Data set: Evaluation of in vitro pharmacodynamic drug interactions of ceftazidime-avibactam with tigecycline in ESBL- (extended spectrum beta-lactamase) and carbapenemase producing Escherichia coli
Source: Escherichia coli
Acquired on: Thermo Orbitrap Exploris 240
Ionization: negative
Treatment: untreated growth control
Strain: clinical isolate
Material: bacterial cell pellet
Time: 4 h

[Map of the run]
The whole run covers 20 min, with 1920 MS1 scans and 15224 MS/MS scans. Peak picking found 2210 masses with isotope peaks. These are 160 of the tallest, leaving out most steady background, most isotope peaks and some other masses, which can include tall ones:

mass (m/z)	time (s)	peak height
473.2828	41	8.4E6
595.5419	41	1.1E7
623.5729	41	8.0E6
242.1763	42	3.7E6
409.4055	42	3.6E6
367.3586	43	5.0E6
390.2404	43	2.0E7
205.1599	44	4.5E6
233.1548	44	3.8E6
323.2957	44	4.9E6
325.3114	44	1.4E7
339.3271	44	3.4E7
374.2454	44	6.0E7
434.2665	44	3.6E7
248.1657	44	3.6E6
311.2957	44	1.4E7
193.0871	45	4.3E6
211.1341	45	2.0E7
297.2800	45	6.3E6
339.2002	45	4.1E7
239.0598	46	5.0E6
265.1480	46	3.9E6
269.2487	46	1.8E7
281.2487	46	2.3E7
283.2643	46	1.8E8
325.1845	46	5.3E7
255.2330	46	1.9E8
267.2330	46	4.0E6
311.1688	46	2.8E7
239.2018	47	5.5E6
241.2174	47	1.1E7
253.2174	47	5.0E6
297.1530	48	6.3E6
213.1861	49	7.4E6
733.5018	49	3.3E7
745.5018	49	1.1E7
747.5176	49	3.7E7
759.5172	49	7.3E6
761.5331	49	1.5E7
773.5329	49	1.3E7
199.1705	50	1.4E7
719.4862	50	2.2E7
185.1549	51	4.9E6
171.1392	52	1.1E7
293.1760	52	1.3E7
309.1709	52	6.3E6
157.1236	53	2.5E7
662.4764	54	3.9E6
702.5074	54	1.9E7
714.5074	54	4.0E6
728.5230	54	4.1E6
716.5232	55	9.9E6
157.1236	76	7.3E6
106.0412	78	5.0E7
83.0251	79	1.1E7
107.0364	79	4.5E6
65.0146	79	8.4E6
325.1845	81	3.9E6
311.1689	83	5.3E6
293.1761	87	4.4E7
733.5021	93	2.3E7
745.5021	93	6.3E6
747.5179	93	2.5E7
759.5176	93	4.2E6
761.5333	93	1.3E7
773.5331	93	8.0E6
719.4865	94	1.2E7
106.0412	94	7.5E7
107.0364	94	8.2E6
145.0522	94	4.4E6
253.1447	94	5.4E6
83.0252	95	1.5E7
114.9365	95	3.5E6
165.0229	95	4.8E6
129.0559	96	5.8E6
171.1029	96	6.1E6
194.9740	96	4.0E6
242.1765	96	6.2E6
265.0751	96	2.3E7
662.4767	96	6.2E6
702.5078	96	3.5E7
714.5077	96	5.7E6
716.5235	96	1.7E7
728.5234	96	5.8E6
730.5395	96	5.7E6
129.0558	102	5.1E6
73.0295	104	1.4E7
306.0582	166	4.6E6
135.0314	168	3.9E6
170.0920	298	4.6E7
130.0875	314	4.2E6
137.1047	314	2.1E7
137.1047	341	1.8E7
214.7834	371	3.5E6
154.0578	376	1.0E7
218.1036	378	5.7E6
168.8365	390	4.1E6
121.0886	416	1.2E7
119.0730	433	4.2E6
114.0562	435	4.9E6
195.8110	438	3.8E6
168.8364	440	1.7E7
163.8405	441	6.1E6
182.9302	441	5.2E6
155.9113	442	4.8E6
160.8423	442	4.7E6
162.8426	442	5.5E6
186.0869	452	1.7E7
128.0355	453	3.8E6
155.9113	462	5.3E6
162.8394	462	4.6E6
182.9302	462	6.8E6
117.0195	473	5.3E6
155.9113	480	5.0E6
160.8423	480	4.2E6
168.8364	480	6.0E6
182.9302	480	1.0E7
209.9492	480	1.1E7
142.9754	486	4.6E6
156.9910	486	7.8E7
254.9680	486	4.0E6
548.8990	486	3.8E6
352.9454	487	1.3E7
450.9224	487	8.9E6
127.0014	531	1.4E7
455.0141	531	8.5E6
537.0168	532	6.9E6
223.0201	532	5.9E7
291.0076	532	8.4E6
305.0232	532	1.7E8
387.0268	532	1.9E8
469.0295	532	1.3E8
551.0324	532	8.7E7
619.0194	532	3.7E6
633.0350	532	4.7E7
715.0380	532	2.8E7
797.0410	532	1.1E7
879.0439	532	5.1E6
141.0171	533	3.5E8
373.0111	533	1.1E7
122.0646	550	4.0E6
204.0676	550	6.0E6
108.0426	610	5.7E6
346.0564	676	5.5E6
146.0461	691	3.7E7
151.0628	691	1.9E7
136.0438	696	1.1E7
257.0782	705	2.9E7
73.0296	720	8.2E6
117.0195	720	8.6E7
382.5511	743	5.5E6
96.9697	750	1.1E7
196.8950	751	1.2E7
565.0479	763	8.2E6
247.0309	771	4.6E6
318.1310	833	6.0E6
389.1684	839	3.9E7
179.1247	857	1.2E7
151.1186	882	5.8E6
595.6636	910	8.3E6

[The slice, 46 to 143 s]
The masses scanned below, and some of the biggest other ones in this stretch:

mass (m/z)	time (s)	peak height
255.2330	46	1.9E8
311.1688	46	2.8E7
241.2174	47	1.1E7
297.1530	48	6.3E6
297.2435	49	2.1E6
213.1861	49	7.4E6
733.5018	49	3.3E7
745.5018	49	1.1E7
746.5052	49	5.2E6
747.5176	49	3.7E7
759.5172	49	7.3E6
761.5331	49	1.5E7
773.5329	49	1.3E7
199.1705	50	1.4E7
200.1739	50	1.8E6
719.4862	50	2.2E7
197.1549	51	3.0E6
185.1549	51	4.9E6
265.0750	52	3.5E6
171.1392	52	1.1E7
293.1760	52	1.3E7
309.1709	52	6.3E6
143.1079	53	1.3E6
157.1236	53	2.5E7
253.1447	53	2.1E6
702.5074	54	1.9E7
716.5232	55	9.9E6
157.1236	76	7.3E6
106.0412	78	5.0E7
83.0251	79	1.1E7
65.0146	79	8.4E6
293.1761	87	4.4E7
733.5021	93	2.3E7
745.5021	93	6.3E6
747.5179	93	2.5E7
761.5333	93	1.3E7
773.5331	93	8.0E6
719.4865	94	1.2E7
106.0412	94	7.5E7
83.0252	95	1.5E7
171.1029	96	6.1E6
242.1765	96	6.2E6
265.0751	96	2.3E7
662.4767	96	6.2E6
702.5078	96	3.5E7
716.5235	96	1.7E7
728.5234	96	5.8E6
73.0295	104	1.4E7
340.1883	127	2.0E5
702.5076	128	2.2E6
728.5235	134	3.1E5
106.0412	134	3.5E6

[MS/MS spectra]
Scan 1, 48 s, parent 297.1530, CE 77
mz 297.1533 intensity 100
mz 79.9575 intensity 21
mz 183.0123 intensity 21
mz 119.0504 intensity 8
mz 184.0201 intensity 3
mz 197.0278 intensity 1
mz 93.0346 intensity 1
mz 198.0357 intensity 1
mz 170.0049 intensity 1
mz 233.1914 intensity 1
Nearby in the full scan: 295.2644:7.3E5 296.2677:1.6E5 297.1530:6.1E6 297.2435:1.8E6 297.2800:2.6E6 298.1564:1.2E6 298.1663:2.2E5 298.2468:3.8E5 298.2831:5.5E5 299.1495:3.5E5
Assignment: [M-H]- of C16H26O3S; a weak lead is 4-decan-3-ylbenzenesulfonic acid, CCCCCCCC(CC)c1ccc(S(=O)(=O)O)cc1 or something close to it. Estimated probability 0.51. Likely class: Benzene and substituted derivatives.
Ranked candidates for C16H26O3S [M-H]-:
- 4-decan-3-ylbenzenesulfonic acid, CCCCCCCC(CC)c1ccc(S(=O)(=O)O)cc1, p=0.26
- 4-decan-5-ylbenzenesulfonic acid, CCCCCC(CCCC)c1ccc(S(=O)(=O)O)cc1, p=0.13
- C10-LAS, CCCCCCC(CCC)c1ccc(S(=O)(=O)O)cc1, p=0.10
- 4-decan-2-ylbenzenesulfonic acid, CCCCCCCCC(C)c1ccc(S(=O)(=O)O)cc1, p=0.09
- none of these, p=0.42
Assigned peaks:
- 93.0346 = C6H5O-
- 119.0504 = C8H7O- loss of C8H18O2S
- 183.0123 = C8H7O3S- loss of C8H18
- 184.0201 = C8H8O3S-•
- 197.0278 = C9H9O3S- loss of C7H16
- 297.1533 = C16H25O3S- precursor

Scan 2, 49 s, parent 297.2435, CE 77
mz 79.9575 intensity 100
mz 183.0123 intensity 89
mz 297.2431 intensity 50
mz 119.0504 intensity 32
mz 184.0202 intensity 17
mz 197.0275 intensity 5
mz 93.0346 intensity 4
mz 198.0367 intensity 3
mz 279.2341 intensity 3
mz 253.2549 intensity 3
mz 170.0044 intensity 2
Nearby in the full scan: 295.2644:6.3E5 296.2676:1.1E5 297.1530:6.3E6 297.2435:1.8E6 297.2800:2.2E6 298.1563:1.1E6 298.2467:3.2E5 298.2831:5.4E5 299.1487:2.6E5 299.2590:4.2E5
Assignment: Ion C18H33O3-, likely [M-H]- of C18H34O3; structure open. The spectrum may be mixed.

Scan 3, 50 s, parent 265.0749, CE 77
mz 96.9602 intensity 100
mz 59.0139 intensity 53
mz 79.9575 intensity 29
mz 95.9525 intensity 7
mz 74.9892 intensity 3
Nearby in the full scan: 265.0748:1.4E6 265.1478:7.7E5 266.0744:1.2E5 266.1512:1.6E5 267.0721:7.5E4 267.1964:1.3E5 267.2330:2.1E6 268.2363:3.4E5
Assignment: Tentative composition C10H17O6S-. Estimated probability 0.72.
Assigned peaks:
- 59.0139 = C2H3O2-
- 96.9602 = HO4S- loss of C10H16O2

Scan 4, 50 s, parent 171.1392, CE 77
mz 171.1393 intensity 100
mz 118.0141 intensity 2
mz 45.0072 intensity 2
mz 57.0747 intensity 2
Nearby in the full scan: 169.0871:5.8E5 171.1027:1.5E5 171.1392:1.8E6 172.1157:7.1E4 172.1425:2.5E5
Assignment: The ion is C10H19O2-.

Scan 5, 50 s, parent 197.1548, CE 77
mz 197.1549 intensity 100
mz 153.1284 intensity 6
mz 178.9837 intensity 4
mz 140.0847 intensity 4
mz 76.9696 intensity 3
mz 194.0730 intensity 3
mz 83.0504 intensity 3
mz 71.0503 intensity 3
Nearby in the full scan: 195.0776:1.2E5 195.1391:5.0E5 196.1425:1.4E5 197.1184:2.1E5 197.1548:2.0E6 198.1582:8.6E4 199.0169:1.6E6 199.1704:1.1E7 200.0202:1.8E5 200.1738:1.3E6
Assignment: A weak lead: FA 12:1, C12H22O2, [M-H]-. A better scan would help confirm this. Estimated probability 0.57.
Assigned peaks:
- 71.0503 = C4H7O- loss of C8H14O
- 83.0504 = C5H7O- loss of C7H14O
- 153.1284 = C10H17O- loss of C2H4O
- 197.1549 = C12H21O2- precursor

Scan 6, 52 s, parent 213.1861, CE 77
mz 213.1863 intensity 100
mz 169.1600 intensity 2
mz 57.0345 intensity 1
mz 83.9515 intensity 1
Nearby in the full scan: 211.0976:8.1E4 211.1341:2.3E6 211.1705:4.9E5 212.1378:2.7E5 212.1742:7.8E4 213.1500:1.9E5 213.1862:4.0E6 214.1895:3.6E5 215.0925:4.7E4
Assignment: Ion C13H25O2-, likely [M-H]- of C13H26O2; structure open. Estimated probability 0.73.
Ranked candidates for C13H26O2 [M-H]-:
- 1-[(2R)-oxiran-2-yl]undecan-1-ol, CCCCCCCCCCC(O)C1CO1, p=0.07
- none of these, p=0.93
Assigned peaks:
- 57.0345 = C3H5O- loss of C10H20O
- 169.1600 = C11H21O- loss of C2H4O
- 213.1863 = C13H25O2- precursor

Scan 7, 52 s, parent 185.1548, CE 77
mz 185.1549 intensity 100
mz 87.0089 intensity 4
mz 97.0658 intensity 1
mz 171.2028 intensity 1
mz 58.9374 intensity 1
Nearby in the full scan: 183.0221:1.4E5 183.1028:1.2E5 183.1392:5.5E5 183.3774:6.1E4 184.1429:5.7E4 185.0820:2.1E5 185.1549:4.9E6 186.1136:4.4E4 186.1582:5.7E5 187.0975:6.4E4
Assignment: Ion C11H21O2-, likely [M-H]- of C11H22O2; structure open.

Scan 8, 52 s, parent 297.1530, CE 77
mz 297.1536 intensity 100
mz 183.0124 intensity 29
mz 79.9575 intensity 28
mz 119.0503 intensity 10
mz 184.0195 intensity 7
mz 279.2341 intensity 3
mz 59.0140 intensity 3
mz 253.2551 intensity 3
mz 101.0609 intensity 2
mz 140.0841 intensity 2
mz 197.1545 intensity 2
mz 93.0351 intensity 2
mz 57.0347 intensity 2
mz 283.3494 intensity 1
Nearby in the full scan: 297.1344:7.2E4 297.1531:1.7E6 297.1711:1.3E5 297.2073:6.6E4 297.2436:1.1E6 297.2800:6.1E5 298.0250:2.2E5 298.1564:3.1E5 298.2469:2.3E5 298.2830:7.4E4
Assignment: [M-H]- of C16H26O3S; a weak lead is 4-decan-3-ylbenzenesulfonic acid, CCCCCCCC(CC)c1ccc(S(=O)(=O)O)cc1 or something close to it. Estimated probability 0.51. Likely class: Benzene and substituted derivatives. The spectrum may be mixed.
Ranked candidates for C16H26O3S [M-H]-:
- 4-decan-3-ylbenzenesulfonic acid, CCCCCCCC(CC)c1ccc(S(=O)(=O)O)cc1, p=0.26
- 4-decan-5-ylbenzenesulfonic acid, CCCCCC(CCCC)c1ccc(S(=O)(=O)O)cc1, p=0.13
- C10-LAS, CCCCCCC(CCC)c1ccc(S(=O)(=O)O)cc1, p=0.10
- 4-decan-2-ylbenzenesulfonic acid, CCCCCCCCC(C)c1ccc(S(=O)(=O)O)cc1, p=0.09
- none of these, p=0.42
Assigned peaks:
- 57.0347 = C3H5O-
- 59.0140 = C2H3O2-
- 93.0351 = C6H5O-
- 101.0609 = C5H9O2- loss of C11H16OS
- 119.0503 = C8H7O- loss of C8H18O2S
- 183.0124 = C8H7O3S- loss of C8H18
- 184.0195 = C8H8O3S-•
- 197.1545 = C12H21O2- loss of C4H4OS
- 297.1536 = C16H25O3S- precursor

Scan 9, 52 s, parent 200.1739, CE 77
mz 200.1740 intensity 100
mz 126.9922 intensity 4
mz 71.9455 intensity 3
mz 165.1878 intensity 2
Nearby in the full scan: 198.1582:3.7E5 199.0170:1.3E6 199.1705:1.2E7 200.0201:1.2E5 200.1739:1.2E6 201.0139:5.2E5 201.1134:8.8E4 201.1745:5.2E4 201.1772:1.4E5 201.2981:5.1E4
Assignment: The ion is C12H23O2-. What was isolated is the M+1 isotope of that ion.

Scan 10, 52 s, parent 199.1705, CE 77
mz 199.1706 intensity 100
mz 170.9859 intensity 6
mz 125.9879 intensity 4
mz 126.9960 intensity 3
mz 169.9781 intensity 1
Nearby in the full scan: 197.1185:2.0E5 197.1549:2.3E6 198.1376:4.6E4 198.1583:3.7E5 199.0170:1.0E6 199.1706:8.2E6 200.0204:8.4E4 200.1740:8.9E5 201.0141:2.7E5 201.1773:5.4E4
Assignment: The ion is C12H23O2-.

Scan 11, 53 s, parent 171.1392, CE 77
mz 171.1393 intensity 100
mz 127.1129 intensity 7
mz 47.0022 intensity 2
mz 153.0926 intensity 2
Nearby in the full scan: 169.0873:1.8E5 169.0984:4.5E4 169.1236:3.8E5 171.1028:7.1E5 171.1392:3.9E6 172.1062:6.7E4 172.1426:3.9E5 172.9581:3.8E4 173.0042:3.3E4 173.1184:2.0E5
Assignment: Ion C10H19O2-, likely [M-H]- of C10H20O2; structure open. Estimated probability 0.88.
Assigned peaks:
- 127.1129 = C8H15O- loss of C2H4O
- 171.1393 = C10H19O2- precursor

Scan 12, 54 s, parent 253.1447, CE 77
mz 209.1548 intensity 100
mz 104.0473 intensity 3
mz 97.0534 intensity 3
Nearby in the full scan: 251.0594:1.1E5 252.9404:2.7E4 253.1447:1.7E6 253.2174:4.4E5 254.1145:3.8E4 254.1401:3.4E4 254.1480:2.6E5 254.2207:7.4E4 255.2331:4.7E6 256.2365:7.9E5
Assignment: Ion C14H21O4-, likely [M-H]- of C14H22O4; structure open. Estimated probability 0.78.
Ranked candidates for C14H22O4 [M-H]-:
- C=C1C(=O)OC(CCCCCCCC)C1C(=O)O, p=0.36
- none of these, p=0.64
Assigned peaks:
- 209.1548 = C13H21O2- loss of CO2

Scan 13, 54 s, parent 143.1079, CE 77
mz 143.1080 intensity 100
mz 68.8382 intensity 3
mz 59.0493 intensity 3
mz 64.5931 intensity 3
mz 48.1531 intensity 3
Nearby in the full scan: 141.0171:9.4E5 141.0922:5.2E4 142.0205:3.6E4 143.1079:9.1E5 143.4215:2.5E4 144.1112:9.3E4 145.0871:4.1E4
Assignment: The ion is C8H15O2-. A better scan would help confirm this.

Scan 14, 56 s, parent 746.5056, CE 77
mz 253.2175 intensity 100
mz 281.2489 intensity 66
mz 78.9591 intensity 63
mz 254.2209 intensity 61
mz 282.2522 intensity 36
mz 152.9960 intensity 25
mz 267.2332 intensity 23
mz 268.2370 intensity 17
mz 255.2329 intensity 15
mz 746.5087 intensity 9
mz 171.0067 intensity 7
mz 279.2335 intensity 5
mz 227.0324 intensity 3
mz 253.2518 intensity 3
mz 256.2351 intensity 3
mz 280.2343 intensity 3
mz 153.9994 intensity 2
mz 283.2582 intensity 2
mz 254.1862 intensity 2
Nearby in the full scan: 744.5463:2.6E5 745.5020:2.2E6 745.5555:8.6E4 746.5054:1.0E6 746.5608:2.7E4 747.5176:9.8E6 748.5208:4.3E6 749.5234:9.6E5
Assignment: Tentative composition C40H74O10P-.

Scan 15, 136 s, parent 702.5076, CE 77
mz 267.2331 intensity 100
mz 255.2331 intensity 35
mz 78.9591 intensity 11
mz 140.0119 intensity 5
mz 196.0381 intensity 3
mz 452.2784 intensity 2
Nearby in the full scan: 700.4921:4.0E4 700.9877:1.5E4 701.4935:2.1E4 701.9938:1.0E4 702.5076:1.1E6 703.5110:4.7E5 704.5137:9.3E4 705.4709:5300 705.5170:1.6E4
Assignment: phosphatidylethanolamine; PE 16:0_17:1; C38H74NO8P; [M-H]-.
Assigned peaks:
- 78.9591 = O3P-
- 140.0119 = C2H7NO4P-
- 255.2331 = C16H31O2-
- 267.2331 = C17H31O2-

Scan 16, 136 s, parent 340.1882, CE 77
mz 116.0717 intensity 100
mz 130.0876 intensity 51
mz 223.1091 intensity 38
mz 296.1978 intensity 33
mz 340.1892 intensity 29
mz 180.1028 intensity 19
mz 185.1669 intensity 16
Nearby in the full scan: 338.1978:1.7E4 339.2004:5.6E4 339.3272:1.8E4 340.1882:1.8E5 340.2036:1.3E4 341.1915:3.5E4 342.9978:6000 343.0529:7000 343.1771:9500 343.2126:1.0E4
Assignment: The ion is C16H26N3O5-. Estimated probability 0.99.
Assigned peaks:
- 116.0717 = C5H10NO2-
- 130.0876 = C6H12NO2-
- 180.1028 = C10H14NO2- loss of C6H12N2O3
- 185.1669 = C10H21N2O- loss of C6H5NO4
- 223.1091 = C11H15N2O3- loss of C5H11NO2
- 296.1978 = C15H26N3O3- loss of CO2
- 340.1892 = C16H26N3O5- precursor

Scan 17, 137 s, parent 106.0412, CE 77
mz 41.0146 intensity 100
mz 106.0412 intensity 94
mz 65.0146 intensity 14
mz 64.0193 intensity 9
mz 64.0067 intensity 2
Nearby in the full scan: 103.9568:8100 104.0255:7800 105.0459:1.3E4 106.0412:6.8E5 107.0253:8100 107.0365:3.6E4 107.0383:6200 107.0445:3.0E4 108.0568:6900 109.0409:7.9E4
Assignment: The ion is C5H4N3-. May be an in-source fragment. Estimated probability 1.00.
Assigned peaks:
- 64.0193 = C4H2N- loss of CH2N2
- 65.0146 = C3HN2- loss of C2H3N
- 106.0412 = C5H4N3- precursor

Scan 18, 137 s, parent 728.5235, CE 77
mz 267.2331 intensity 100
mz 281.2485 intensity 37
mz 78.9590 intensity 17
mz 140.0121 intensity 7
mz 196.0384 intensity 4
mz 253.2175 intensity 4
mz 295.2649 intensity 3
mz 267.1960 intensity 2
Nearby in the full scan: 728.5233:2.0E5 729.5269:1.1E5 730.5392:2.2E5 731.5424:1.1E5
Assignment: [M-H]- of PE 17:1_18:1, C40H76NO8P (rule-based lipid annotation).
Assigned peaks:
- 78.9590 = O3P-
- 140.0121 = C2H7NO4P-
- 196.0384 = C5H11NO5P-
- 253.2175 = C16H29O2-
- 267.2331 = C17H31O2-
- 281.2485 = C18H33O2-

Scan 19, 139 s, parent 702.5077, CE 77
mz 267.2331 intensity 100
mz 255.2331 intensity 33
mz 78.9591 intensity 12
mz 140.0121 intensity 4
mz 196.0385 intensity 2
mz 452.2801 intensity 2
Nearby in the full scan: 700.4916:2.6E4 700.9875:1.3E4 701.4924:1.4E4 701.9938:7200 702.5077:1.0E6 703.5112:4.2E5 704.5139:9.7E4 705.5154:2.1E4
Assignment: Lipid: PE 16:0_17:1 (C38H74NO8P, [M-H]-).
Assigned peaks:
- 78.9591 = O3P-
- 255.2331 = C16H31O2-
- 267.2331 = C17H31O2-

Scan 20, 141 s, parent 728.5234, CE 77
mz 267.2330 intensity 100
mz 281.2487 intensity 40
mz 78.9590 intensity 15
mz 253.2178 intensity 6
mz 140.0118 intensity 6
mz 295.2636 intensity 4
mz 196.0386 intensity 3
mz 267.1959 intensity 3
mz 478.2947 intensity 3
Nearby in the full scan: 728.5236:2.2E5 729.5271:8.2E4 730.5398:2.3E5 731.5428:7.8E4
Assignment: phosphatidylethanolamine; PE 17:1_18:1; C40H76NO8P; [M-H]-.
Assigned peaks:
- 78.9590 = O3P-
- 140.0118 = C2H7NO4P-
- 253.2178 = C16H29O2-
- 267.2330 = C17H31O2-
- 281.2487 = C18H33O2-
- 295.2636 = C19H35O2-

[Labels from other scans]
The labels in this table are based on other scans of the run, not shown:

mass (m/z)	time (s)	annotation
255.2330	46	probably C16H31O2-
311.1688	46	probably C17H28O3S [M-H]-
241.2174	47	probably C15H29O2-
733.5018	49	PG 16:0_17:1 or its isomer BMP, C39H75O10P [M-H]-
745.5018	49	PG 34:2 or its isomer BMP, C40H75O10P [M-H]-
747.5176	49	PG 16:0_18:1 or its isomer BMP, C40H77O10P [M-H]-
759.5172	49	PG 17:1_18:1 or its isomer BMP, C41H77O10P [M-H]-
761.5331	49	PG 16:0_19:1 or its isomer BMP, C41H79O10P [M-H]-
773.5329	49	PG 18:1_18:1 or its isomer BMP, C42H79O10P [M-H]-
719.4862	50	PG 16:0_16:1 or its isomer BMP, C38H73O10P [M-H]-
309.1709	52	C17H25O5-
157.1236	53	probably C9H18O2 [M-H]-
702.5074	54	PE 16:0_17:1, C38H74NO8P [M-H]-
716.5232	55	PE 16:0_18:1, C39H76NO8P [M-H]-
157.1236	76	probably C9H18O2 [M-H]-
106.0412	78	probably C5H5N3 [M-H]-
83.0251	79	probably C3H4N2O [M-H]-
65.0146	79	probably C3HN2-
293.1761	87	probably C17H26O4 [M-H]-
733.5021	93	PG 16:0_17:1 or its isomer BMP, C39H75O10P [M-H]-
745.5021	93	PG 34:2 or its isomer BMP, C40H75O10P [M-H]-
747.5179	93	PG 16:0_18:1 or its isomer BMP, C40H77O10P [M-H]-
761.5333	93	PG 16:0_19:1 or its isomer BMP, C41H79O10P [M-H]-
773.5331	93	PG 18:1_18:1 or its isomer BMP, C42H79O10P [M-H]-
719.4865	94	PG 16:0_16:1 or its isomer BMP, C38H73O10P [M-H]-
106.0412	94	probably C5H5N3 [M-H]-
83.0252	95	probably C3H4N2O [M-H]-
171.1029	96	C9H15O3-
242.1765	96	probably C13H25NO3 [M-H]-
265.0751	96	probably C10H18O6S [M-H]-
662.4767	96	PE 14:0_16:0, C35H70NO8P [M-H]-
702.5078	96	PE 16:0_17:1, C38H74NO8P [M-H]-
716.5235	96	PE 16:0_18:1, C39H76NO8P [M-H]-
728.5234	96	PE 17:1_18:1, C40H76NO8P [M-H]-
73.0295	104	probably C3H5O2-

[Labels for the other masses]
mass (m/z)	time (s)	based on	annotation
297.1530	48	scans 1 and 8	tentatively 4-decan-3-ylbenzenesulfonic acid or an isomer, C16H26O3S [M-H]-, usually a lab contaminant
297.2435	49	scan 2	probably C18H34O3 [M-H]- (the spectrum may be mixed)
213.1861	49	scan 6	probably C13H26O2 [M-H]-
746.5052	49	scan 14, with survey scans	probably an isotope peak of 745.5018
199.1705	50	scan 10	probably C12H23O2-
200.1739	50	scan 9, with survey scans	probably an isotope peak of 199.1705
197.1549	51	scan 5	tentatively FA 12:1, C12H22O2 [M-H]-
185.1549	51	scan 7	probably C11H22O2 [M-H]-
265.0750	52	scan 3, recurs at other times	tentatively C10H17O6S- (perhaps background, or a peak's tail)
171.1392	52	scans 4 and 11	probably C10H20O2 [M-H]-
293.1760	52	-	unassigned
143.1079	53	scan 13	probably C8H15O2-
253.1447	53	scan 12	probably C14H22O4 [M-H]-
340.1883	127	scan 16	C16H26N3O5-
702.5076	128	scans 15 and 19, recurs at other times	PE 16:0_17:1, C38H74NO8P [M-H]- (perhaps background, or a peak's tail)
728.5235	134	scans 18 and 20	PE 17:1_18:1, C40H76NO8P [M-H]-
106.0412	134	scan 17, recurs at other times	C5H4N3- (perhaps background, or a peak's tail)